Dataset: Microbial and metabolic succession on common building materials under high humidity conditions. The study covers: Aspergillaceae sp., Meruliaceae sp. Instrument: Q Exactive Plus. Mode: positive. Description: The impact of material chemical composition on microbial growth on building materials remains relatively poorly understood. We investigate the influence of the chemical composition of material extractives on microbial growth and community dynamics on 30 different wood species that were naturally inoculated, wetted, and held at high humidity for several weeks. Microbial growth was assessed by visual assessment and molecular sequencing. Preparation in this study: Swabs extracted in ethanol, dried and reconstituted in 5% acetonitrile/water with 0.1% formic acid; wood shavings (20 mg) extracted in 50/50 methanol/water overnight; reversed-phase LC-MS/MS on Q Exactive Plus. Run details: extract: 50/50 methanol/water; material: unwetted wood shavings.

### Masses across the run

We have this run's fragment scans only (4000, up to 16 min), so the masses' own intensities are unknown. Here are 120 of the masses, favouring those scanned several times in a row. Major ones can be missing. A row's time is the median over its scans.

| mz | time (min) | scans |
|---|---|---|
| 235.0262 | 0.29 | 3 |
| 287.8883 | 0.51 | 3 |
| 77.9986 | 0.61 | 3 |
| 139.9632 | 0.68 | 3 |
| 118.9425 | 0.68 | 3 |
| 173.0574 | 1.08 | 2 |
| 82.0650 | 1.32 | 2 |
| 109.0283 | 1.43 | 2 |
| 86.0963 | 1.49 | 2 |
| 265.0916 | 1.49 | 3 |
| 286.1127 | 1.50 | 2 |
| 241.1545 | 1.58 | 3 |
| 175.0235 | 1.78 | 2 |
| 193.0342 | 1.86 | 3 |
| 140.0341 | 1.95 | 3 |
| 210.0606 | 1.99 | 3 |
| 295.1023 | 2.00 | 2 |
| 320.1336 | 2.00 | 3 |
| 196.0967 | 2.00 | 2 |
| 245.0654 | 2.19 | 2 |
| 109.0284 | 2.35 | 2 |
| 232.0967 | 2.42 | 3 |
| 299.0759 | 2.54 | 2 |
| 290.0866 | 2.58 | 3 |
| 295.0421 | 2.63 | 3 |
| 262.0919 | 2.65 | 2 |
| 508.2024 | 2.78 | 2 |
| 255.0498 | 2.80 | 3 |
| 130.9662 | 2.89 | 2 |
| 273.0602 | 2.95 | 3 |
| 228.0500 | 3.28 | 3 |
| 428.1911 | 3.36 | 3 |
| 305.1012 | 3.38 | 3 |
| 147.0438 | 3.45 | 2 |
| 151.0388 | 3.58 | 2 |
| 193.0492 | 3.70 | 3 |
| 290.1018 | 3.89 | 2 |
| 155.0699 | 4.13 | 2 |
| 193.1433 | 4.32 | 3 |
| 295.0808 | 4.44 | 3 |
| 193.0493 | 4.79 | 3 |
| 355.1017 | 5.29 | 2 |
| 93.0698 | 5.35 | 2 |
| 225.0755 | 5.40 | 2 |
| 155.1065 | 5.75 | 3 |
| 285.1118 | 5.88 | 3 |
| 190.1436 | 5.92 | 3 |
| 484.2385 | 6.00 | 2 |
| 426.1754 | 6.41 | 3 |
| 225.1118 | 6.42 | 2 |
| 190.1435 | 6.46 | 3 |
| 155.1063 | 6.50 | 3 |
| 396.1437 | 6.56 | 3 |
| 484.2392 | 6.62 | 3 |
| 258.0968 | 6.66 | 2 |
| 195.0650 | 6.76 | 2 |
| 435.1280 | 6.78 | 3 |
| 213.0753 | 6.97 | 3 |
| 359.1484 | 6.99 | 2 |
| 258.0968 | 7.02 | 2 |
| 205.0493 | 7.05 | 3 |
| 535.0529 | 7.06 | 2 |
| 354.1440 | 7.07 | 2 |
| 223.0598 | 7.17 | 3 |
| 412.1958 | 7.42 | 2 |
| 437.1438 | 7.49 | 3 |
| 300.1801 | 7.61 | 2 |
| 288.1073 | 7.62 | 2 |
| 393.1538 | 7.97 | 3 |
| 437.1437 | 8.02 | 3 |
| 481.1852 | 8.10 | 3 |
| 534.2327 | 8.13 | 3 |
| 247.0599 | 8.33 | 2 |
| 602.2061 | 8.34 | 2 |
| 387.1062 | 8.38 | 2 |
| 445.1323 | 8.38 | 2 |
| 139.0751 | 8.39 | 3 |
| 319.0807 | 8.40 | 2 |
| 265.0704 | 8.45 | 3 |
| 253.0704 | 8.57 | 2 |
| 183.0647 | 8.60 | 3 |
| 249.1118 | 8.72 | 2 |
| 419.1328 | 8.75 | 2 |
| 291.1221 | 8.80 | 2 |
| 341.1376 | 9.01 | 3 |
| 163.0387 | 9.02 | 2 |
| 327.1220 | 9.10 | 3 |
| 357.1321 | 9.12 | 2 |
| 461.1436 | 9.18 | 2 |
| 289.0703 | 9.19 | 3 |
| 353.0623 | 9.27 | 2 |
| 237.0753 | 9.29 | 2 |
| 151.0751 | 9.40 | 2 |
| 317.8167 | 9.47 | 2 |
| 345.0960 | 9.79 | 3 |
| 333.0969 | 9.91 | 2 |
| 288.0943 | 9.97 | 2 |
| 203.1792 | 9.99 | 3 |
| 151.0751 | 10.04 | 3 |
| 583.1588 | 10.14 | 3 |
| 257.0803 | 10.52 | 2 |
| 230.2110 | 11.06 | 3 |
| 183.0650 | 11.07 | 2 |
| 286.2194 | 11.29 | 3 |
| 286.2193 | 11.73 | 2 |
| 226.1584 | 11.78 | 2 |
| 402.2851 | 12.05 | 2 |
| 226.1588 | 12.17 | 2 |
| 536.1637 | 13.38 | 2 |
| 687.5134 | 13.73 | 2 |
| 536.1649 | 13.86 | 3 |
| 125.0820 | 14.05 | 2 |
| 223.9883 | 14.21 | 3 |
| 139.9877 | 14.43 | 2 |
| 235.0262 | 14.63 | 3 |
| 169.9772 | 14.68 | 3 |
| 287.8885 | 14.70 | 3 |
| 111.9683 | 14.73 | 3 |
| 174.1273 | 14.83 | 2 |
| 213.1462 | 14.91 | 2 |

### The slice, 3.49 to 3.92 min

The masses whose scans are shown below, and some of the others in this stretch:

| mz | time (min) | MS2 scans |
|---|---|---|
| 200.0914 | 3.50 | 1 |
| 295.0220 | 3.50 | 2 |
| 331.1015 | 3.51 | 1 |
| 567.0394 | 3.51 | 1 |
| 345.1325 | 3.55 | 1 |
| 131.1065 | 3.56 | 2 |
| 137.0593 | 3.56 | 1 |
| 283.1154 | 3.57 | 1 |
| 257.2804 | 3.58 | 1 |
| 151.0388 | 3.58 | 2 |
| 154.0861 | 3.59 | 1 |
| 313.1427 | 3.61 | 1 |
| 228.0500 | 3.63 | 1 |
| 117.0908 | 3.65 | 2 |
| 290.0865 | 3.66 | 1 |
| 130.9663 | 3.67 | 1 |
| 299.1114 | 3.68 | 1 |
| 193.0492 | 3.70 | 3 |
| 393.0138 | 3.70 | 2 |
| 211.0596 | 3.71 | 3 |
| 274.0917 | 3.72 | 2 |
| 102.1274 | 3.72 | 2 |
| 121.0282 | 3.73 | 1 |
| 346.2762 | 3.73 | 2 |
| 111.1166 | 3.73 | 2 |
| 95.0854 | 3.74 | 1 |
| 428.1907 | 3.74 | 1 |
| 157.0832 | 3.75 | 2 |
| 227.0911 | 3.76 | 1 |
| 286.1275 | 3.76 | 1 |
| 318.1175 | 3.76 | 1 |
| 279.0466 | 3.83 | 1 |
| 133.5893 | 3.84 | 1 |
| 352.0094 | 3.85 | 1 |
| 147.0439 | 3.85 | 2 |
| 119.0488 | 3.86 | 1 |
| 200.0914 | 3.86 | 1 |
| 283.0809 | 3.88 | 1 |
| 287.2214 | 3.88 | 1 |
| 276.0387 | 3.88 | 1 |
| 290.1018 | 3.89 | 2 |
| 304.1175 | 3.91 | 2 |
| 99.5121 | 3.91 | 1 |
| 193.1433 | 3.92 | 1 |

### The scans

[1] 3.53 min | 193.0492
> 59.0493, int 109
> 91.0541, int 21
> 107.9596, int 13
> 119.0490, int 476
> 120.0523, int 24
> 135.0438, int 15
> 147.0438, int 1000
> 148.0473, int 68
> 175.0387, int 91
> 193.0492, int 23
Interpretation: Likely formula C10H8O4 ([M+H]+, ion C10H9O4+). Estimated probability 0.83.
Assigned peaks: m/z 119.0490 C8H7O+; m/z 147.0438 C9H7O2+; m/z 175.0387 C10H7O3+; m/z 193.0492 C10H9O4+ (precursor)

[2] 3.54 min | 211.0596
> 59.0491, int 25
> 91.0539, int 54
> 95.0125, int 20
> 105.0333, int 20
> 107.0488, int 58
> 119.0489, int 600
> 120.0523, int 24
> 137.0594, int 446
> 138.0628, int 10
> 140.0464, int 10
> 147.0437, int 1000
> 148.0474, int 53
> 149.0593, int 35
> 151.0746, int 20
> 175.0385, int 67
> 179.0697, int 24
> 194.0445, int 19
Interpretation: The ion is C10H11O5+. Estimated probability 1.00.
Assigned peaks: m/z 91.0539 C7H7+; m/z 107.0488 C7H7O+; m/z 119.0489 C8H7O+; m/z 137.0594 C8H9O2+; m/z 147.0437 C9H7O2+; m/z 175.0385 C10H7O3+

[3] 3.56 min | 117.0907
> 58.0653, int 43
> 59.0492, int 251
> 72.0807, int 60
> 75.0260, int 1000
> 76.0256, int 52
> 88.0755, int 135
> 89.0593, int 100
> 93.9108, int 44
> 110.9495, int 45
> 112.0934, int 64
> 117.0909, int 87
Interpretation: Likely formula C6H12O2 ([M+H]+, ion C6H13O2+). Some main peaks are unassigned, so the spectrum may be mixed.

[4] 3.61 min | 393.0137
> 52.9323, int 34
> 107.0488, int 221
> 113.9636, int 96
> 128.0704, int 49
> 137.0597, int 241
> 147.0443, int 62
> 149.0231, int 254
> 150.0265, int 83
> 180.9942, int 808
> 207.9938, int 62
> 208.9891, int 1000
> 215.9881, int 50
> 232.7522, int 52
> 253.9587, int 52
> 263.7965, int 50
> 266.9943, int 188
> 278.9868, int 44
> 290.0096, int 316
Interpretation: Small ions: 107.0488 C7H7O+. Formula candidates: C14H9N4O8S+, score 0.10.

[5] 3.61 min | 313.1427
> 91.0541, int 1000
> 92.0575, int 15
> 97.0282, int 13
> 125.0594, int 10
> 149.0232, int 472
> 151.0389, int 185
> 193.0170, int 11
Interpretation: [M+H]+ of C19H20O4: Benzyl butyl phthalate, CCCCOC(=O)c1ccccc1C(=O)OCc1ccccc1, or an isomer much like it. Estimated probability 0.96. Likely class: Benzene and substituted derivatives.
Assigned peaks: m/z 91.0541 C7H7+; m/z 149.0232 C8H5O3+; m/z 151.0389 C8H7O3+
Possible structures for C19H20O4 [M+H]+ (probability): Benzyl butyl phthalate, CCCCOC(=O)c1ccccc1C(=O)OCc1ccccc1: 0.48; none of these: 0.52

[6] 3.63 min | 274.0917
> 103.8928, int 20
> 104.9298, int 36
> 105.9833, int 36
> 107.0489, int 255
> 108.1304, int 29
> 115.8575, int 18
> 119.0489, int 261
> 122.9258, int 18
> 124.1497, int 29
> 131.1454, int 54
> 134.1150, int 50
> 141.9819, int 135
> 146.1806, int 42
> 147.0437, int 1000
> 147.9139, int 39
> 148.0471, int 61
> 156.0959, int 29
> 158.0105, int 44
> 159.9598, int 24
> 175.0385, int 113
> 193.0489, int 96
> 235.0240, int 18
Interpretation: Best ion formula, uncertain: C11H16NO7+. Another ion of the same compound would help confirm this. Estimated probability 0.90.
Assigned peaks: m/z 107.0489 C7H7O+; m/z 119.0489 C8H7O+; m/z 147.0437 C9H7O2+; m/z 175.0385 C10H7O3+; m/z 193.0489 C10H9O4+

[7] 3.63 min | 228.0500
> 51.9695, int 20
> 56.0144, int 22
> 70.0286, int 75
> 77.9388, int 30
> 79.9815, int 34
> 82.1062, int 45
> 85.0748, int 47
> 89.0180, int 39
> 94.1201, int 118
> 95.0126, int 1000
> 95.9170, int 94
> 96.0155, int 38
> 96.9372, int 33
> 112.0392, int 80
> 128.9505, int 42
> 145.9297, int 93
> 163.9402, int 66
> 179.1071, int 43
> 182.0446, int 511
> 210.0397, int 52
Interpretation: Likely formula C9H9NO6 ([M+H]+, ion C9H10NO6+). Estimated probability 0.93. Likely class: Carboxylic acids and derivatives. This scan alone may not settle the call.
Assigned peaks: m/z 70.0286 C3H4NO+; m/z 95.0126 C5H3O2+; m/z 112.0392 C5H6NO2+; m/z 182.0446 C8H8NO4+; m/z 210.0397 C9H8NO5+
Possible structures for C9H9NO6 [M+H]+ (probability): 2-(furan-2-carbonylamino)butanedioic acid, O=C(O)CC(NC(=O)c1ccco1)C(=O)O (in silico): 0.16; none of these: 0.84

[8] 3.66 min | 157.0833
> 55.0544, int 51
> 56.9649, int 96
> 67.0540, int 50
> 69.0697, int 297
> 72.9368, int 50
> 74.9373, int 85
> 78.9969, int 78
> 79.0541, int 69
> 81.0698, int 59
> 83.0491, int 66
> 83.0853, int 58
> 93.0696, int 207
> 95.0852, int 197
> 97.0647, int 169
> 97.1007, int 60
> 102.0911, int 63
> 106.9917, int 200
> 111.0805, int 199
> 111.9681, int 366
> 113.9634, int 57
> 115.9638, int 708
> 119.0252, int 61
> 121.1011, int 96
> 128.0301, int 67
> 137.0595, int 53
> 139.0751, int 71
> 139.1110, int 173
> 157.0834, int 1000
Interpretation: The ion is C6H14NaO3+. Another ion of the same compound would help confirm this.

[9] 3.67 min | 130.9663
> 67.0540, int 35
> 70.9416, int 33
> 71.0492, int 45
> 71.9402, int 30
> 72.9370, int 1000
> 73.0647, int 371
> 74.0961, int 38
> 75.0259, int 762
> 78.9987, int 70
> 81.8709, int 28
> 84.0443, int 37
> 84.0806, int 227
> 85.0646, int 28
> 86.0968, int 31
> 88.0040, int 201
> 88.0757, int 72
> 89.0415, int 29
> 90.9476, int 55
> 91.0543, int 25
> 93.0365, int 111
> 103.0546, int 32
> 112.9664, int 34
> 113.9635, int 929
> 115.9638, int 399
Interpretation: Probably not a sample metabolite as such: iron adduct ion, FeC2H5NO2+. Estimated probability 0.97.

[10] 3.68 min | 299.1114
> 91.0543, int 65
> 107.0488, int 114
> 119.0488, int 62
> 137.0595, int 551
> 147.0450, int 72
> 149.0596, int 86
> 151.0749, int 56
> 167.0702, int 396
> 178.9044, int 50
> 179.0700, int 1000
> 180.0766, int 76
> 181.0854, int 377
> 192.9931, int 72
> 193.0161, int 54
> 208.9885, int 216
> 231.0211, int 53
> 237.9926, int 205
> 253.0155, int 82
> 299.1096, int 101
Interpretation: Best ion formula, uncertain: C14H19O7+. Estimated probability 0.75.
Assigned peaks: m/z 91.0543 C7H7+; m/z 107.0488 C7H7O+; m/z 119.0488 C8H7O+; m/z 137.0595 C8H9O2+; m/z 149.0596 C9H9O2+; m/z 151.0749 C9H11O2+; m/z 167.0702 C9H11O3+; m/z 179.0700 C10H11O3+; m/z 181.0854 C10H13O3+; m/z 299.1096 C14H19O7+ (precursor)

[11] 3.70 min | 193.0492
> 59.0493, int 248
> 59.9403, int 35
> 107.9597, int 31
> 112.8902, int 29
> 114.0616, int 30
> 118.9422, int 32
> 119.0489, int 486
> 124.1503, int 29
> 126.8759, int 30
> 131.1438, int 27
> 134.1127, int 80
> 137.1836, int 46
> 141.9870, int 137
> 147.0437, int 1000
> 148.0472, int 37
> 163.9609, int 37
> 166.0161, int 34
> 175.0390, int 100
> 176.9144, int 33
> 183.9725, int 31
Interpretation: The ion is C10H9O4+. Another ion of the same compound would help confirm this. Estimated probability 0.98.
Assigned peaks: m/z 119.0489 C8H7O+; m/z 147.0437 C9H7O2+; m/z 175.0390 C10H7O3+

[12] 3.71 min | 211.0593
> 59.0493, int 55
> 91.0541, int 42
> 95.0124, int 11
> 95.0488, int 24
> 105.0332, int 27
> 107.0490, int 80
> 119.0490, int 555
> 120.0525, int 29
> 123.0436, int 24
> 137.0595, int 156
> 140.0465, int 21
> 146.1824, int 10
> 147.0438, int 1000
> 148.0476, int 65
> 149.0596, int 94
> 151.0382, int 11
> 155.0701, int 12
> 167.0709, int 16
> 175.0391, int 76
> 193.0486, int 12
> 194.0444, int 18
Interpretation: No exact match. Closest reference: 4-Hydroxyphenyllactic acid, CC(O)(C(=O)O)c1ccc(O)cc1 ([M+H]+ 183.0652), shifted by +27.9949 (+CO). 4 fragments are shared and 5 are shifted. So [M+H]+ of C10H10O5. Treat the relationship as a lead only.
Assigned peaks: m/z 91.0541 C7H7+; m/z 95.0488 C6H7O+; m/z 107.0490 C7H7O+; m/z 119.0490 C8H7O+; m/z 123.0436 C7H7O2+; m/z 137.0595 C8H9O2+; m/z 147.0438 C9H7O2+; m/z 151.0382 C8H7O3+; m/z 175.0391 C10H7O3+

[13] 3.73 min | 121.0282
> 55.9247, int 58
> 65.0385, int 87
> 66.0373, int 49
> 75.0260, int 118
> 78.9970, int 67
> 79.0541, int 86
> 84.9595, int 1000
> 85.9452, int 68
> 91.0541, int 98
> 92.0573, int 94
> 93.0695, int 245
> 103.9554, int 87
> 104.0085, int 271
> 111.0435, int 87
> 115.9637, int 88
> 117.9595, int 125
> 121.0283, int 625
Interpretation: Best ion formula, uncertain: C7H5O2+. Some main peaks are unassigned, so the spectrum may be mixed.

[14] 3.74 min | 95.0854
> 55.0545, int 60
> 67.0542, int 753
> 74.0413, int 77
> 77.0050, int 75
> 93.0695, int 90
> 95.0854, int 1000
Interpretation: The ion is C7H11+. Estimated probability 0.99.
Assigned peaks: m/z 55.0545 C4H7+; m/z 67.0542 C5H7+; m/z 95.0854 C7H11+ (precursor)

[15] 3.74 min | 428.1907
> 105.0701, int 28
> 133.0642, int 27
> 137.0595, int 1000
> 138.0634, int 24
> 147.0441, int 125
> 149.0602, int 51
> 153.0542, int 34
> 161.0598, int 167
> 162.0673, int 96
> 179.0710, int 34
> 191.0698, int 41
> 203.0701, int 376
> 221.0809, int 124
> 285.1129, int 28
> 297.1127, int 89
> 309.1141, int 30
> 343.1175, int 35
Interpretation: Likely formula C20H26O9 ([M+NH4]+, ion C20H30NO9+). Estimated probability 0.99.
Assigned peaks: m/z 137.0595 C8H9O2+; m/z 147.0441 C9H7O2+; m/z 149.0602 C9H9O2+; m/z 161.0598 C10H9O2+; m/z 191.0698 C11H11O3+; m/z 203.0701 C12H11O3+; m/z 221.0809 C12H13O4+; m/z 297.1127 C18H17O4+
Possible structures for C20H26O9 [M+NH4]+ (probability): COc1cc(C(O)C(CO)Oc2ccc(C(O)C(O)CO)cc2OC)ccc1O: 0.49; none of these: 0.51

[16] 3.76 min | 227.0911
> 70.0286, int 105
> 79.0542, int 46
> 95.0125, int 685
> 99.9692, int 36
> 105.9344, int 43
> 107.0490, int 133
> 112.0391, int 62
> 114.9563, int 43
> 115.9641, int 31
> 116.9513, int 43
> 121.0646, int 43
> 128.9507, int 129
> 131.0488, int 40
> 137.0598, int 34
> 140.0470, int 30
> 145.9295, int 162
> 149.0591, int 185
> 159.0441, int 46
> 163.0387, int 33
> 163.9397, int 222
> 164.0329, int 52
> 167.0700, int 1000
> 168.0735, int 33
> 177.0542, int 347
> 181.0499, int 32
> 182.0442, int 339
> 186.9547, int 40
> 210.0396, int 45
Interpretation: Likely formula C11H14O5 ([M+H]+, ion C11H15O5+). Estimated probability 0.72.
Assigned peaks: m/z 79.0542 C6H7+; m/z 95.0125 C5H3O2+; m/z 107.0490 C7H7O+; m/z 121.0646 C8H9O+; m/z 149.0591 C9H9O2+; m/z 159.0441 C10H7O2+; m/z 167.0700 C9H11O3+; m/z 177.0542 C10H9O3+

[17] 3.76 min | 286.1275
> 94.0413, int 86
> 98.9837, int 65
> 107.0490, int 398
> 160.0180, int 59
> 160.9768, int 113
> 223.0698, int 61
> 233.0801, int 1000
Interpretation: Small ions: 107.0490 C7H7O+. Formula candidates: C13H20NO6+, score 0.27.

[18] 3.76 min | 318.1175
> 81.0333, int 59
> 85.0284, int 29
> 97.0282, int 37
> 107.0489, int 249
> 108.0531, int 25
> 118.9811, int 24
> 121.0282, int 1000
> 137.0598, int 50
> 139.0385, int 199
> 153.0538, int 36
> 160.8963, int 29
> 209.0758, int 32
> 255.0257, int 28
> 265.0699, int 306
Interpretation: Likely formula C13H16O8 ([M+NH4]+, ion C13H20NO8+). Estimated probability 0.93.
Assigned peaks: m/z 81.0333 C5H5O+; m/z 107.0489 C7H7O+; m/z 121.0282 C7H5O2+; m/z 137.0598 C8H9O2+; m/z 139.0385 C7H7O3+; m/z 265.0699 C13H13O6+

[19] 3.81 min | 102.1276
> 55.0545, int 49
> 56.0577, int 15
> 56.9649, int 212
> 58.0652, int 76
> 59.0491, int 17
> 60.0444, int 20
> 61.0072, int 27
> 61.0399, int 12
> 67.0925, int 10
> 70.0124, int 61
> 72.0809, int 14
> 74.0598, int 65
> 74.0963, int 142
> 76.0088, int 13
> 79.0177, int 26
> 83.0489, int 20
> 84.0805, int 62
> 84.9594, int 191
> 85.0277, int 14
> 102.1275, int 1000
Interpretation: The ion is C6H16N+.

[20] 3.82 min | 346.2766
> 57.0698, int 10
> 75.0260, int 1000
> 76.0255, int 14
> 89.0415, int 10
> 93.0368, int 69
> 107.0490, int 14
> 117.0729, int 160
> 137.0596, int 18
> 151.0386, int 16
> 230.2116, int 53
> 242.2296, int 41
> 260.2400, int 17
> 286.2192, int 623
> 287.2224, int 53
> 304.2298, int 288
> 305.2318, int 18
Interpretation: Mass differences fit C3H6 to 304.2298. Formula candidates: C19H40NO2S+, score 0.77. Top candidate: [M+H]+ of C19H39NO2S. If C19H40NO2S+: fragment formulas: 304.2298 C16H34NO2S+, 286.2192 C16H32NOS+, 230.2116 C13H28NO2+, 117.0729 C6H13S+, 93.0368 C3H9OS+, 75.0260 C3H7S+.

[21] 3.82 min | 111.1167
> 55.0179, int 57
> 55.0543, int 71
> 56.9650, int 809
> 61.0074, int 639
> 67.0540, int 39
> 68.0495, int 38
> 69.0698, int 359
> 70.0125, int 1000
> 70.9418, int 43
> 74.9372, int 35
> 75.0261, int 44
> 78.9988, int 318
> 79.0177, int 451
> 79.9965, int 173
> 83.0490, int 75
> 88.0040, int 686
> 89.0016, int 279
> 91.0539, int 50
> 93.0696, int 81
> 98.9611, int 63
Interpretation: Best ion formula, uncertain: C8H15+. May be an in-source fragment. Some main peaks are unassigned, so the spectrum may be mixed.

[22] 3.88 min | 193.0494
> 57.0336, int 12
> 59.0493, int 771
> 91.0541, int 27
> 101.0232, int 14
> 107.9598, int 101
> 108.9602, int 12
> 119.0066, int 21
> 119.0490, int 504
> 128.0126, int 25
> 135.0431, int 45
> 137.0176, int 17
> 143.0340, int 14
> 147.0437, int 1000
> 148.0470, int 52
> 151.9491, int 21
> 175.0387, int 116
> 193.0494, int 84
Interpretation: Likely formula C10H8O4 ([M+H]+, ion C10H9O4+). Estimated probability 0.83.
Assigned peaks: m/z 119.0490 C8H7O+; m/z 135.0431 C8H7O2+; m/z 147.0437 C9H7O2+; m/z 175.0387 C10H7O3+; m/z 193.0494 C10H9O4+ (precursor)

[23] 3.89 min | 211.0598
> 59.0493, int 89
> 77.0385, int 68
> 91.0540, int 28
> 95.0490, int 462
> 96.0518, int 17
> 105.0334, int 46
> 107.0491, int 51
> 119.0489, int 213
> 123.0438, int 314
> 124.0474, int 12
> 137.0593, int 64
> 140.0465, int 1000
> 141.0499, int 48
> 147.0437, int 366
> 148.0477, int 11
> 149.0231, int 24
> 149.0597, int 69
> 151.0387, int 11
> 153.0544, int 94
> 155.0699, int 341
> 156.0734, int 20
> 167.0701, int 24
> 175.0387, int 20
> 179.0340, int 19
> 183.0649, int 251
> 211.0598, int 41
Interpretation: The ion is C10H11O5+. Estimated probability 1.00.
Assigned peaks: m/z 59.0493 C3H7O+; m/z 77.0385 C6H5+; m/z 95.0490 C6H7O+; m/z 105.0334 C7H5O+; m/z 107.0491 C7H7O+; m/z 119.0489 C8H7O+; m/z 123.0438 C7H7O2+; m/z 137.0593 C8H9O2+; m/z 140.0465 C7H8O3+•; m/z 147.0437 C9H7O2+; m/z 149.0597 C9H9O2+; m/z 153.0544 C8H9O3+; m/z 155.0699 C8H11O3+; m/z 183.0649 C9H11O4+; m/z 211.0598 C10H11O5+ (precursor)

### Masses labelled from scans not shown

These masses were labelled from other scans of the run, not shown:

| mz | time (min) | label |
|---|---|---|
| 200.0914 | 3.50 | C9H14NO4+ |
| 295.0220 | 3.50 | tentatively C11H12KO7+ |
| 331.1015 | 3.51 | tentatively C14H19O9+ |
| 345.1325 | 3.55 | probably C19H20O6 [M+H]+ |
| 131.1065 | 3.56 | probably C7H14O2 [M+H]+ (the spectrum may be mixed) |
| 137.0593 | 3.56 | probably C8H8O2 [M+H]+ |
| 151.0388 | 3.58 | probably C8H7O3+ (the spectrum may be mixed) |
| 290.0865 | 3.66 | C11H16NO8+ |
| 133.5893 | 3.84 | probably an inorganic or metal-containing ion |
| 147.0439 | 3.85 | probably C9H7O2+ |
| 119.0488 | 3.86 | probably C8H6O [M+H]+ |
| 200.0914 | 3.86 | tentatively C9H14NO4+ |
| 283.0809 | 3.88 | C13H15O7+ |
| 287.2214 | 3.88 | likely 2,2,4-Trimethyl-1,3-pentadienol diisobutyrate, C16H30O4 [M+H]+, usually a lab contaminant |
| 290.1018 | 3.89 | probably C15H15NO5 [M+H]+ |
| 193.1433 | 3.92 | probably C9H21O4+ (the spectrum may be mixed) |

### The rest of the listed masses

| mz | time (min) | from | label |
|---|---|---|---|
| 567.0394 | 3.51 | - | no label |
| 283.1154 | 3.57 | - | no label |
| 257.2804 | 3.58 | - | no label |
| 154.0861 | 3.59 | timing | probably [M+NH4]+ of the molecule that gives 137.0593 (C8H8O2) |
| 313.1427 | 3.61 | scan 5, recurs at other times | Benzyl butyl phthalate or an isomer, C19H20O4 [M+H]+, usually a lab contaminant (perhaps background, or a peak's tail) |
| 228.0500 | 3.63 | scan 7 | probably C9H9NO6 [M+H]+ |
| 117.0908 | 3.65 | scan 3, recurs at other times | probably C6H12O2 [M+H]+ (the spectrum may be mixed) (perhaps background, or a peak's tail) |
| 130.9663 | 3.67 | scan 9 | probably an iron adduct ion |
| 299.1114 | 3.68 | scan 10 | tentatively C14H19O7+ |
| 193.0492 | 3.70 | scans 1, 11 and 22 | probably C10H8O4 [M+H]+ |
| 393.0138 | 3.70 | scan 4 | no label |
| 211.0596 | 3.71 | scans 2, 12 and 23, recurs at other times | probably C10H10O5 [M+H]+ (perhaps background, or a peak's tail) |
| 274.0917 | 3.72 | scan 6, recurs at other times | tentatively C11H16NO7+ (perhaps background, or a peak's tail) |
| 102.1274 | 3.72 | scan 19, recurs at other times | probably C6H16N+ (perhaps background, or a peak's tail) |
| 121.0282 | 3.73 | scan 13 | tentatively C7H5O2+ (the spectrum may be mixed) |
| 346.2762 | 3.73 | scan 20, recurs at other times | no label (perhaps background, or a peak's tail) |
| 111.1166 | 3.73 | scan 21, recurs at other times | tentatively C8H15+ (the spectrum may be mixed) (perhaps background, or a peak's tail) |
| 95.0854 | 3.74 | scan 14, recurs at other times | C7H11+ (perhaps background, or a peak's tail) |
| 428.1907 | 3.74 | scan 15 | probably C20H26O9 [M+NH4]+ |
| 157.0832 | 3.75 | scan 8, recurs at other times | probably C6H14NaO3+ (perhaps background, or a peak's tail) |
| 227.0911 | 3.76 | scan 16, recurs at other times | probably C11H14O5 [M+H]+ (perhaps background, or a peak's tail) |
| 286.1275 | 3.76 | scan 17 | no label |
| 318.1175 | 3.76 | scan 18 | probably C13H16O8 [M+NH4]+ |
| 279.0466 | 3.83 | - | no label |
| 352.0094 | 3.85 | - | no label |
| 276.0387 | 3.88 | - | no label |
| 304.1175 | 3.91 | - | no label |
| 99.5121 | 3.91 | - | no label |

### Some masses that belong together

- At 3.56 min, 2 masses probably come from one molecule, C8H8O2: 137.0593 [M+H]+ and 154.0861 [M+NH4]+.